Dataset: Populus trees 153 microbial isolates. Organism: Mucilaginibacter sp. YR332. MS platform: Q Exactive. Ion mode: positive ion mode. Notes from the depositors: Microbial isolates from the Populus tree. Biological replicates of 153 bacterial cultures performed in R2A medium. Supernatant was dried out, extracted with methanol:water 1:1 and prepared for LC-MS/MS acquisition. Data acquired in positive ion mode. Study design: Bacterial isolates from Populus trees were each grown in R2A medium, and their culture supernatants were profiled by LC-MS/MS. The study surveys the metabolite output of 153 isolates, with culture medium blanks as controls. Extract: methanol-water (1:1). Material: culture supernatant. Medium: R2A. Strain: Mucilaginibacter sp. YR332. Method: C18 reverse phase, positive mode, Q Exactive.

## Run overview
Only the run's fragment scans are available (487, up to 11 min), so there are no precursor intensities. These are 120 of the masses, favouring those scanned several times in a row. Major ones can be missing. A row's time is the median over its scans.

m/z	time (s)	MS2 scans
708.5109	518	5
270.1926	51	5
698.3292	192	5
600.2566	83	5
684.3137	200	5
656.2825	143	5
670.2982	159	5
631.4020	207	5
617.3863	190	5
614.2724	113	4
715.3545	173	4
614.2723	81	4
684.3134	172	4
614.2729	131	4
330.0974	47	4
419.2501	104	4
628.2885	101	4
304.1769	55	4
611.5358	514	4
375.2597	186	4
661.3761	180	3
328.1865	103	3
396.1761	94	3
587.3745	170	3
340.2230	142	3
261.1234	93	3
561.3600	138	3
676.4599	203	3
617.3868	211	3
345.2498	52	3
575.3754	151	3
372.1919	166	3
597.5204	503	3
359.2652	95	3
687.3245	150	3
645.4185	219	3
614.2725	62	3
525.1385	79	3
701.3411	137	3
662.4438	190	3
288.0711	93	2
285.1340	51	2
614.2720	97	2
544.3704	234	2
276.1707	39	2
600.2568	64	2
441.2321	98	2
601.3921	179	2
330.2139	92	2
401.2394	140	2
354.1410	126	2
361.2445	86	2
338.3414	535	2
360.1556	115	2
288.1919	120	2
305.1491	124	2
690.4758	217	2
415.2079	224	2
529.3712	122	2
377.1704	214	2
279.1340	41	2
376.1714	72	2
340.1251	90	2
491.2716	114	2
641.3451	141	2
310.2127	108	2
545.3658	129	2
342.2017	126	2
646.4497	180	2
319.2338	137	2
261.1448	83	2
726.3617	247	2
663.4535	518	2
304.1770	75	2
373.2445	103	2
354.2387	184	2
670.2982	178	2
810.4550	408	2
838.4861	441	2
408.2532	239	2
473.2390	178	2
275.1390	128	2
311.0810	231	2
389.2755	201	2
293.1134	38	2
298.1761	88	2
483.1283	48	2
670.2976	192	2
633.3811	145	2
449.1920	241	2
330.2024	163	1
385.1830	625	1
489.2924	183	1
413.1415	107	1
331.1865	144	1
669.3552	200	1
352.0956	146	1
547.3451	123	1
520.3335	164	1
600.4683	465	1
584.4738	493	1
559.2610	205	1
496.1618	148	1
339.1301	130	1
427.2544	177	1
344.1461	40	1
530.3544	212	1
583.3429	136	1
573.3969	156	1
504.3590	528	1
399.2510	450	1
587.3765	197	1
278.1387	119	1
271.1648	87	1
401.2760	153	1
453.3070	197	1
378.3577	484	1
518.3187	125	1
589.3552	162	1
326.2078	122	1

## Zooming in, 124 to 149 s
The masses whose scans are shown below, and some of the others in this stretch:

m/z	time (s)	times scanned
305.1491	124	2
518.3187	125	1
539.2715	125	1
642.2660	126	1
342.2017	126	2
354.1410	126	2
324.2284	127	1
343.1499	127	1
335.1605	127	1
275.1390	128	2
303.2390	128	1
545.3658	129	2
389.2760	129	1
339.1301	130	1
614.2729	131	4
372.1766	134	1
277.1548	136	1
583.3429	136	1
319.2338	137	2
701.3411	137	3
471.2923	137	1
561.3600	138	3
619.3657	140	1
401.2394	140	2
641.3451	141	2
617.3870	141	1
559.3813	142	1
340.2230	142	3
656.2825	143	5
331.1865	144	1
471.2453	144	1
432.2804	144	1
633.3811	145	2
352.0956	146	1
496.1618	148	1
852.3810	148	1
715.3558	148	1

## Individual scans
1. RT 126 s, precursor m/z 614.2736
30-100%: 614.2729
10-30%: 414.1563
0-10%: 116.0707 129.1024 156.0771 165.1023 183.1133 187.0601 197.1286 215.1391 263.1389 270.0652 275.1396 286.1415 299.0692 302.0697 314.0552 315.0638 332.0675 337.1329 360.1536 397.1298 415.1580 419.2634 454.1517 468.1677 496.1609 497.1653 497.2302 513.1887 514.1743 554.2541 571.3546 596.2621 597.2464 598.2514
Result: Losses from the precursor: NH3 to 597.2464, H2O to 596.2621. Tentative formulas, best first: C30H38F2N7O3S+, score 0.83; C31H40N3O10+, score 0.14. Under C30H38F2N7O3S+: assigned product ions: 597.2464 C30H35F2N6O3S+, 596.2621 C30H36F2N7O2S+, 513.1887 C25H27F2N6O2S+, 497.2302 C26H31F2N6S+, 496.1609 C25H24F2N5O2S+, 468.1677 C24H24F2N5OS+, 454.1517 C23H22F2N5OS+, 397.1298 C21H19F2N4S+, 215.1391 C10H19N2O3+, 197.1286 C10H17N2O2+, 165.1023 C9H13N2O+, 129.1024 C6H13N2O+, 116.0707 C5H10NO2+. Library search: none.

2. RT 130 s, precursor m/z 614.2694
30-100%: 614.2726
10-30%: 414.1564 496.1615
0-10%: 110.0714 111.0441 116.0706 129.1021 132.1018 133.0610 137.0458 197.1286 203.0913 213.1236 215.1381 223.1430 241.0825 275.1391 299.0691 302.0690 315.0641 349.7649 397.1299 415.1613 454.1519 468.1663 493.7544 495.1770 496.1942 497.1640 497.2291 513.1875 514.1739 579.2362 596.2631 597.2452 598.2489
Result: By mass alone: 137.0458 C5H5N4O+, 132.1018 C6H14NO2+, 129.1021 C6H13N2O+, 116.0706 C5H10NO2+, 111.0441 C6H7O2+, 110.0714 C5H8N3+. No formula scored well. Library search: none.

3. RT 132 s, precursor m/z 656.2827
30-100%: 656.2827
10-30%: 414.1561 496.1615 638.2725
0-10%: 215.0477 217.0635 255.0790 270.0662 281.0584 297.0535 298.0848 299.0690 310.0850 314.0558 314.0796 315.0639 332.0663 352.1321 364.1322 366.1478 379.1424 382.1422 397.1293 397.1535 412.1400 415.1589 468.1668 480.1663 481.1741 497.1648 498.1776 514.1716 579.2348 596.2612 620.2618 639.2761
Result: Losses from the precursor: H2O to 638.2725. Tentative formulas, best first: C36H43NNaO9+, score 0.23. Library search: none.

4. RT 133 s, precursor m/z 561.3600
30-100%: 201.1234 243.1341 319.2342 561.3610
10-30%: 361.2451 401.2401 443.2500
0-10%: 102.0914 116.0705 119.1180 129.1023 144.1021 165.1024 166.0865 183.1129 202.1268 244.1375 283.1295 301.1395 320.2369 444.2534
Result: Level 2: deferoxamine | C25H48N6O8 | [M+H]+ | C(C)(=O)N(O)CCCCCNC(=O)CCC(=O)N(O)CCCCCNC(=O)CCC(=O)N(O)CCCCCN. (Organic acids and derivatives > Carboxylic acids and derivatives).
Annotated peaks:
  102.0914 C5H12NO+
  119.1180 C5H15N2O+
  144.1021 C7H14NO2+
  165.1024 C9H13N2O+
  166.0865 C9H12NO2+
  183.1129 C9H15N2O2+
  201.1234 C9H17N2O3+
  243.1341 C11H19N2O4+
  319.2342 C14H31N4O4+
  361.2451 C16H33N4O5+
  401.2401 C18H33N4O6+
  443.2500 C20H35N4O7+
  561.3610 C25H49N6O8+ precursor

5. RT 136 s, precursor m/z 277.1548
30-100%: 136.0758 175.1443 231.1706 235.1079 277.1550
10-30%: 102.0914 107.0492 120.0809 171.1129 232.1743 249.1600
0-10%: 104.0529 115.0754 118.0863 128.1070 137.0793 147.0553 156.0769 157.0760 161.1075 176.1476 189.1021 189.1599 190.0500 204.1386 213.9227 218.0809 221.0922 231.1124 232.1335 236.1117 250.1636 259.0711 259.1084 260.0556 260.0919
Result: C15H21N2O3+; most likely C15H20N2O3 as [M+H]+. No structure assigned. Class: Carboxylic acids and derivatives.
Annotated peaks:
  102.0914 C5H12NO+
  107.0492 C7H7O+
  115.0754 C6H11O2+
  118.0863 C5H12NO2+
  120.0809 C8H10N+
  136.0758 C8H10NO+
  171.1129 C8H15N2O2+
  190.0500 C10H8NO3+ (C5H13N lost)
  204.1386 C13H18NO+ (C2H3NO2 lost)
  232.1335 C14H18NO2+ (CH3NO lost)
  235.1079 C12H15N2O3+ (C3H6 lost)
  249.1600 C14H21N2O2+ (CO lost)
  277.1550 C15H21N2O3+ precursor

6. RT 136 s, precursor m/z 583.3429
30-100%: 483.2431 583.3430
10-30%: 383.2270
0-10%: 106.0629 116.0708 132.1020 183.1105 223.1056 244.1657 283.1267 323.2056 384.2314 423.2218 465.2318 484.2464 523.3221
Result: Comes out with scan 4, and together they fit one molecule, C25H48N6O8, as [M+H]+ there and [M+Na]+ here. [M+Na]+ of C25H48N6O8: deferoxamine, CC(=O)N(O)CCCCCNC(=O)CCC(=O)N(O)CCCCCNC(=O)CCC(=O)N(O)CCCCCN, or an isomer much like it. Class: Fatty Acyls.
Annotated peaks:
  183.1105 C7H16N2NaO2+
  223.1056 C9H16N2NaO3+
  283.1267 C11H20N2NaO5+
  383.2270 C16H32N4NaO5+
  483.2431 C20H36N4NaO8+
  523.3221 C23H44N6NaO6+ (C2H4O2 lost)
  583.3430 C25H48N6NaO8+ precursor
Chance of each structure for C25H48N6O8 [M+Na]+:
  deferoxamine, CC(=O)N(O)CCCCCNC(=O)CCC(=O)N(O)CCCCCNC(=O)CCC(=O)N(O)CCCCCN, p=0.36
  CCCC(CNC(=O)CCC(=O)N(O)CCCCCN)N(O)C(=O)CCC(=O)NCCCCCN(O)C(C)=O, p=0.10
  CCC(=O)N(C(=O)N(O)CCCCCN)C(CC)CCN(O)C(=O)CCC(=O)NCCCCCN(O)C(C)=O, p=0.09
  CC(=O)ONCCCCCNC(=O)CCC(=O)N(O)CCCCCNC(=O)CCC(=O)N(O)CCCCCN, p=0.08
  not listed, p=0.37

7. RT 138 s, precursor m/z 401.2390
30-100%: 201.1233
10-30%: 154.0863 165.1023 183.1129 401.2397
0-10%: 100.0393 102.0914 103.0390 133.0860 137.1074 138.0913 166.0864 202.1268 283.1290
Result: Level 3: C18H32N4O6 | [M+H]+ | Bisucaberin or isomer | O=C1CCC(=O)N(O)CCCCCNC(=O)CCC(=O)N(O)CCCCCN1. Compound class: Phenylpropanoids and polyketides > Macrolactams.
Annotated peaks:
  100.0393 C4H6NO2+
  137.1074 C8H13N2+
  138.0913 C8H12NO+
  154.0863 C8H12NO2+
  165.1023 C9H13N2O+
  166.0864 C9H12NO2+
  183.1129 C9H15N2O2+
  201.1233 C9H17N2O3+
  283.1290 C13H19N2O5+
  401.2397 C18H33N4O6+ precursor

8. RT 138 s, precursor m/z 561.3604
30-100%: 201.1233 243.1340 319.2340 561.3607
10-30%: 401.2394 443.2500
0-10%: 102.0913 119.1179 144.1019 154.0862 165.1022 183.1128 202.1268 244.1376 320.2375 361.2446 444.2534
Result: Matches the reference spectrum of deferoxamine. Formula C25H48N6O8, ion [M+H]+, structure CC(=O)N(O)CCCCCNC(=O)CCC(=O)N(O)CCCCCNC(=O)CCC(=O)N(O)CCCCCN. Belongs to Carboxylic acids and derivatives.
Annotated peaks:
  102.0913 C5H12NO+
  119.1179 C5H15N2O+
  144.1019 C7H14NO2+
  154.0862 C8H12NO2+
  165.1022 C9H13N2O+
  183.1128 C9H15N2O2+
  201.1233 C9H17N2O3+
  243.1340 C11H19N2O4+
  319.2340 C14H31N4O4+
  361.2446 C16H33N4O5+
  401.2394 C18H33N4O6+
  443.2500 C20H35N4O7+
  561.3607 C25H49N6O8+ precursor

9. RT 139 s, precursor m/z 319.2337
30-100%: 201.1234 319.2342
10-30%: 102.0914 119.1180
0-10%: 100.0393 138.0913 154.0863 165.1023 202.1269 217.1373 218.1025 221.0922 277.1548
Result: C14H31N4O4+; most likely C14H30N4O4 as [M+H]+. No structure assigned.
Annotated peaks:
  100.0393 C4H6NO2+
  102.0914 C5H12NO+
  119.1180 C5H15N2O+
  154.0863 C8H12NO2+
  165.1023 C9H13N2O+
  201.1234 C9H17N2O3+
  319.2342 C14H31N4O4+ precursor
Chance of each structure for C14H30N4O4 [M+H]+:
  NCCCCCN(O)C(=O)CCC(=O)NCCCCCNO (in silico), p=0.15
  NCCCCCN(O)C(=O)CCC(=O)N(O)CCCCCN (in silico), p=0.06
  not listed, p=0.79

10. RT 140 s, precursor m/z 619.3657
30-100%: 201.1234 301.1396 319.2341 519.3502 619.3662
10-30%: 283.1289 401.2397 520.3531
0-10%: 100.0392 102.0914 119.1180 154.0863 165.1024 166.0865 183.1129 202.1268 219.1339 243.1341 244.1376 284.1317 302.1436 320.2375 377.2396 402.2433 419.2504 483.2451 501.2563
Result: Level 3: C27H50N6O10 | [M+H]+ | Desferrioxamine G1 or isomer | NCCCCCN(O)C(=O)CCC(=O)NCCCCCN(O)C(=O)CCC(=O)NCCCCCN(O)C(=O)CCC(=O)O. Compound class: Fatty Acyls.
Annotated peaks:
  201.1234 C9H17N2O3+
  301.1396 C13H21N2O6+
  319.2341 C14H31N4O4+
  519.3502 C23H47N6O7+
  619.3662 C27H51N6O10+ precursor

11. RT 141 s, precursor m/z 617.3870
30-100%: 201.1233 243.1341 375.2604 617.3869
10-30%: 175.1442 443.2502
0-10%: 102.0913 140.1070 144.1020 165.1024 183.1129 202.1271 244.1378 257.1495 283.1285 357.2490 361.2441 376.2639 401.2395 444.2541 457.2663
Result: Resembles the [M+H]+ spectrum of deferoxamine (CC(=O)N(O)CCCCCNC(=O)CCC(=O)N(O)CCCCCNC(=O)CCC(=O)N(O)CCCCCN, m/z 561.3606); the precursor differs by +C3H4O. (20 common, 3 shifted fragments) So [M+H]+ of C28H52N6O9. The link is tentative.
Annotated peaks:
  102.0913 C5H12NO+
  144.1020 C7H14NO2+
  165.1024 C9H13N2O+
  175.1442 C8H19N2O2+
  183.1129 C9H15N2O2+
  201.1233 C9H17N2O3+
  243.1341 C11H19N2O4+
  257.1495 C12H21N2O4+
  283.1285 C13H19N2O5+
  361.2441 C16H33N4O5+
  375.2604 C17H35N4O5+
  401.2395 C18H33N4O6+
  443.2502 C20H35N4O7+
  457.2663 C21H37N4O7+
  617.3869 C28H53N6O9+ precursor

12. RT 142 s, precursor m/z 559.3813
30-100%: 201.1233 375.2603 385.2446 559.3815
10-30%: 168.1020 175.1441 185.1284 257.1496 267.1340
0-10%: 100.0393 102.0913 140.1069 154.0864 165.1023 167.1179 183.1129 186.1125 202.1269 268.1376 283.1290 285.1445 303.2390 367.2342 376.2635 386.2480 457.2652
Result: C26H51N6O7+; most likely C26H50N6O7 as [M+H]+. No structure assigned.
Annotated peaks:
  100.0393 C4H6NO2+
  168.1020 C9H14NO2+
  175.1441 C8H19N2O2+
  183.1129 C9H15N2O2+
  185.1284 C9H17N2O2+
  201.1233 C9H17N2O3+
  257.1496 C12H21N2O4+
  267.1340 C13H19N2O4+
  283.1290 C13H19N2O5+
  285.1445 C13H21N2O5+
  303.2390 C14H31N4O3+
  367.2342 C18H31N4O4+
  375.2603 C17H35N4O5+
  385.2446 C18H33N4O5+
  559.3815 C26H51N6O7+ precursor

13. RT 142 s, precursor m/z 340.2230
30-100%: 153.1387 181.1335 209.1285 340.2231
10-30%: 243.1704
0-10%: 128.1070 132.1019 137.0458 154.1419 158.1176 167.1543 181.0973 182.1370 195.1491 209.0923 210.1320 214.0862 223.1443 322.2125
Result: C17H30N3O4+; most likely C17H29N3O4 as [M+H]+. No structure assigned.
Annotated peaks:
  128.1070 C7H14NO+
  132.1019 C6H14NO2+
  153.1387 C9H17N2+
  181.0973 C9H13N2O2+
  181.1335 C10H17N2O+
  209.0923 C10H13N2O3+
  209.1285 C11H17N2O2+
  243.1704 C12H23N2O3+ (C5H7NO lost)
  340.2231 C17H30N3O4+ precursor

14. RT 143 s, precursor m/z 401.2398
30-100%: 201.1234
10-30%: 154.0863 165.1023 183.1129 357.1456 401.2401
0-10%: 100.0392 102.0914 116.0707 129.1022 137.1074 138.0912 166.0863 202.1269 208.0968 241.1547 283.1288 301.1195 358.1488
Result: [M+H]+ of C18H32N4O6. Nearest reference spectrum Bisucaberin, O=C1CCC(=O)N(O)CCCCCNC(=O)CCC(=O)N(O)CCCCCN1; the fit is partial, so an isomer is as likely. Belongs to Phenylpropanoids and polyketides / Macrolactams.
Annotated peaks:
  100.0392 C4H6NO2+
  137.1074 C8H13N2+
  138.0912 C8H12NO+
  154.0863 C8H12NO2+
  165.1023 C9H13N2O+
  166.0863 C9H12NO2+
  183.1129 C9H15N2O2+
  201.1234 C9H17N2O3+
  283.1288 C13H19N2O5+
  401.2401 C18H33N4O6+ precursor

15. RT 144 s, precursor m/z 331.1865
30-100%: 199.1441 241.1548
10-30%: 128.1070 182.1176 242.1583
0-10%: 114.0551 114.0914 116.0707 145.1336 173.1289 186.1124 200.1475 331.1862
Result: C15H27N2O6+; most likely C15H26N2O6 as [M+H]+. No structure assigned.
Annotated peaks:
  116.0707 C5H10NO2+
  128.1070 C7H14NO+
  182.1176 C10H16NO2+
  199.1441 C10H19N2O2+
  241.1548 C12H21N2O3+ (C3H6O3 lost)
  331.1862 C15H27N2O6+ precursor

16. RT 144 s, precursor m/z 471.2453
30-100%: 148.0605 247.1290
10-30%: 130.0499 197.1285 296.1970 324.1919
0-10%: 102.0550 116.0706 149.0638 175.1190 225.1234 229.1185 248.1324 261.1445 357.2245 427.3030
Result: C21H35N4O8+; most likely C21H34N4O8 as [M+H]+. No structure assigned. Class: Polypeptides.
Annotated peaks:
  102.0550 C4H8NO2+
  130.0499 C5H8NO3+
  148.0605 C5H10NO4+
  197.1285 C10H17N2O2+
  225.1234 C11H17N2O3+
  229.1185 C10H17N2O4+
  247.1290 C10H19N2O5+
  296.1970 C15H26N3O3+
  324.1919 C16H26N3O4+

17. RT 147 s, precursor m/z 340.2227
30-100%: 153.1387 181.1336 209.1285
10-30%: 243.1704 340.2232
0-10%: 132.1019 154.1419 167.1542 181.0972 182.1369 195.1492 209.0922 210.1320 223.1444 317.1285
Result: C17H30N3O4+; most likely C17H29N3O4 as [M+H]+. No structure assigned.
Annotated peaks:
  132.1019 C6H14NO2+
  153.1387 C9H17N2+
  181.0972 C9H13N2O2+
  181.1336 C10H17N2O+
  209.0922 C10H13N2O3+
  209.1285 C11H17N2O2+
  243.1704 C12H23N2O3+ (C5H7NO lost)
  340.2232 C17H30N3O4+ precursor

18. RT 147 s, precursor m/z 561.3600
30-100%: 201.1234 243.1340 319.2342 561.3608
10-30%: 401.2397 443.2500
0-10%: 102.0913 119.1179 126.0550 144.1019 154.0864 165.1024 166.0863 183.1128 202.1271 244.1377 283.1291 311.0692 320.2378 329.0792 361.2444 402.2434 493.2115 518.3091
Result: Neutral formula C25H48N6O8 ([M+H]+); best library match deferoxamine, SMILES CC(=O)N(O)CCCCCNC(=O)CCC(=O)N(O)CCCCCNC(=O)CCC(=O)N(O)CCCCCN. Compound class: Organic acids and derivatives > Carboxylic acids and derivatives.
Annotated peaks:
  102.0913 C5H12NO+
  119.1179 C5H15N2O+
  144.1019 C7H14NO2+
  154.0864 C8H12NO2+
  165.1024 C9H13N2O+
  166.0863 C9H12NO2+
  183.1128 C9H15N2O2+
  201.1234 C9H17N2O3+
  243.1340 C11H19N2O4+
  283.1291 C13H19N2O5+
  319.2342 C14H31N4O4+
  361.2444 C16H33N4O5+
  401.2397 C18H33N4O6+
  443.2500 C20H35N4O7+
  561.3608 C25H49N6O8+ precursor

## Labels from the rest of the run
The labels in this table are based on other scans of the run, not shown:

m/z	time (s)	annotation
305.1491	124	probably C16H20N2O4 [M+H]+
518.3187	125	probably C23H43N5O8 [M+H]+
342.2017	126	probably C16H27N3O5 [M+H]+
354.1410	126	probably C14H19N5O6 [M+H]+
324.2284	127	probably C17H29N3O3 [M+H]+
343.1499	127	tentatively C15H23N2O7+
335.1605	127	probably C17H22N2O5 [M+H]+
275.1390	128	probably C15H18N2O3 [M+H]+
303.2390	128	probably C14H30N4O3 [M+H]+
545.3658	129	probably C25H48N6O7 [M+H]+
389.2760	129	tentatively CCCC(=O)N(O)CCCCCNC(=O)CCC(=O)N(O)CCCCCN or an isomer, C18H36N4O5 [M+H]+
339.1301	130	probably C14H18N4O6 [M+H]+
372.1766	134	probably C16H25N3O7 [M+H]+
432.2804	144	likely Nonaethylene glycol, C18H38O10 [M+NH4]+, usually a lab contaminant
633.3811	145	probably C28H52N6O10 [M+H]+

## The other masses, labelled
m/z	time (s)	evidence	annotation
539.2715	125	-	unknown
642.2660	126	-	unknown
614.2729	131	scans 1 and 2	unknown
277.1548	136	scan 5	probably C15H20N2O3 [M+H]+
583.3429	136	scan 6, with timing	probably [M+Na]+ of the molecule that gives 561.3600 (putatively deferoxamine)
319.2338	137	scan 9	probably C14H30N4O4 [M+H]+
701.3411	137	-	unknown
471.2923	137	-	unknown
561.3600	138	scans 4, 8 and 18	putatively deferoxamine, C25H48N6O8 [M+H]+
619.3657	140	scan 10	tentatively Desferrioxamine G1 or an isomer, C27H50N6O10 [M+H]+
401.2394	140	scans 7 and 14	tentatively Bisucaberin or an isomer, C18H32N4O6 [M+H]+
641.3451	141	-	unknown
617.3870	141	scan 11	probably C28H52N6O9 [M+H]+
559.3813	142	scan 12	probably C26H50N6O7 [M+H]+
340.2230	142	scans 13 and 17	probably C17H29N3O4 [M+H]+
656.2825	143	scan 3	unknown
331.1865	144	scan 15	probably C15H26N2O6 [M+H]+
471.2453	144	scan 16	probably C21H34N4O8 [M+H]+
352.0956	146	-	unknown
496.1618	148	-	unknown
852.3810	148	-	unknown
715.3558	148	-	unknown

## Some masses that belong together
- At 138 s, 2 masses probably come from one molecule, putatively deferoxamine (C25H48N6O8): 561.3600 [M+H]+ and 583.3429 [M+Na]+.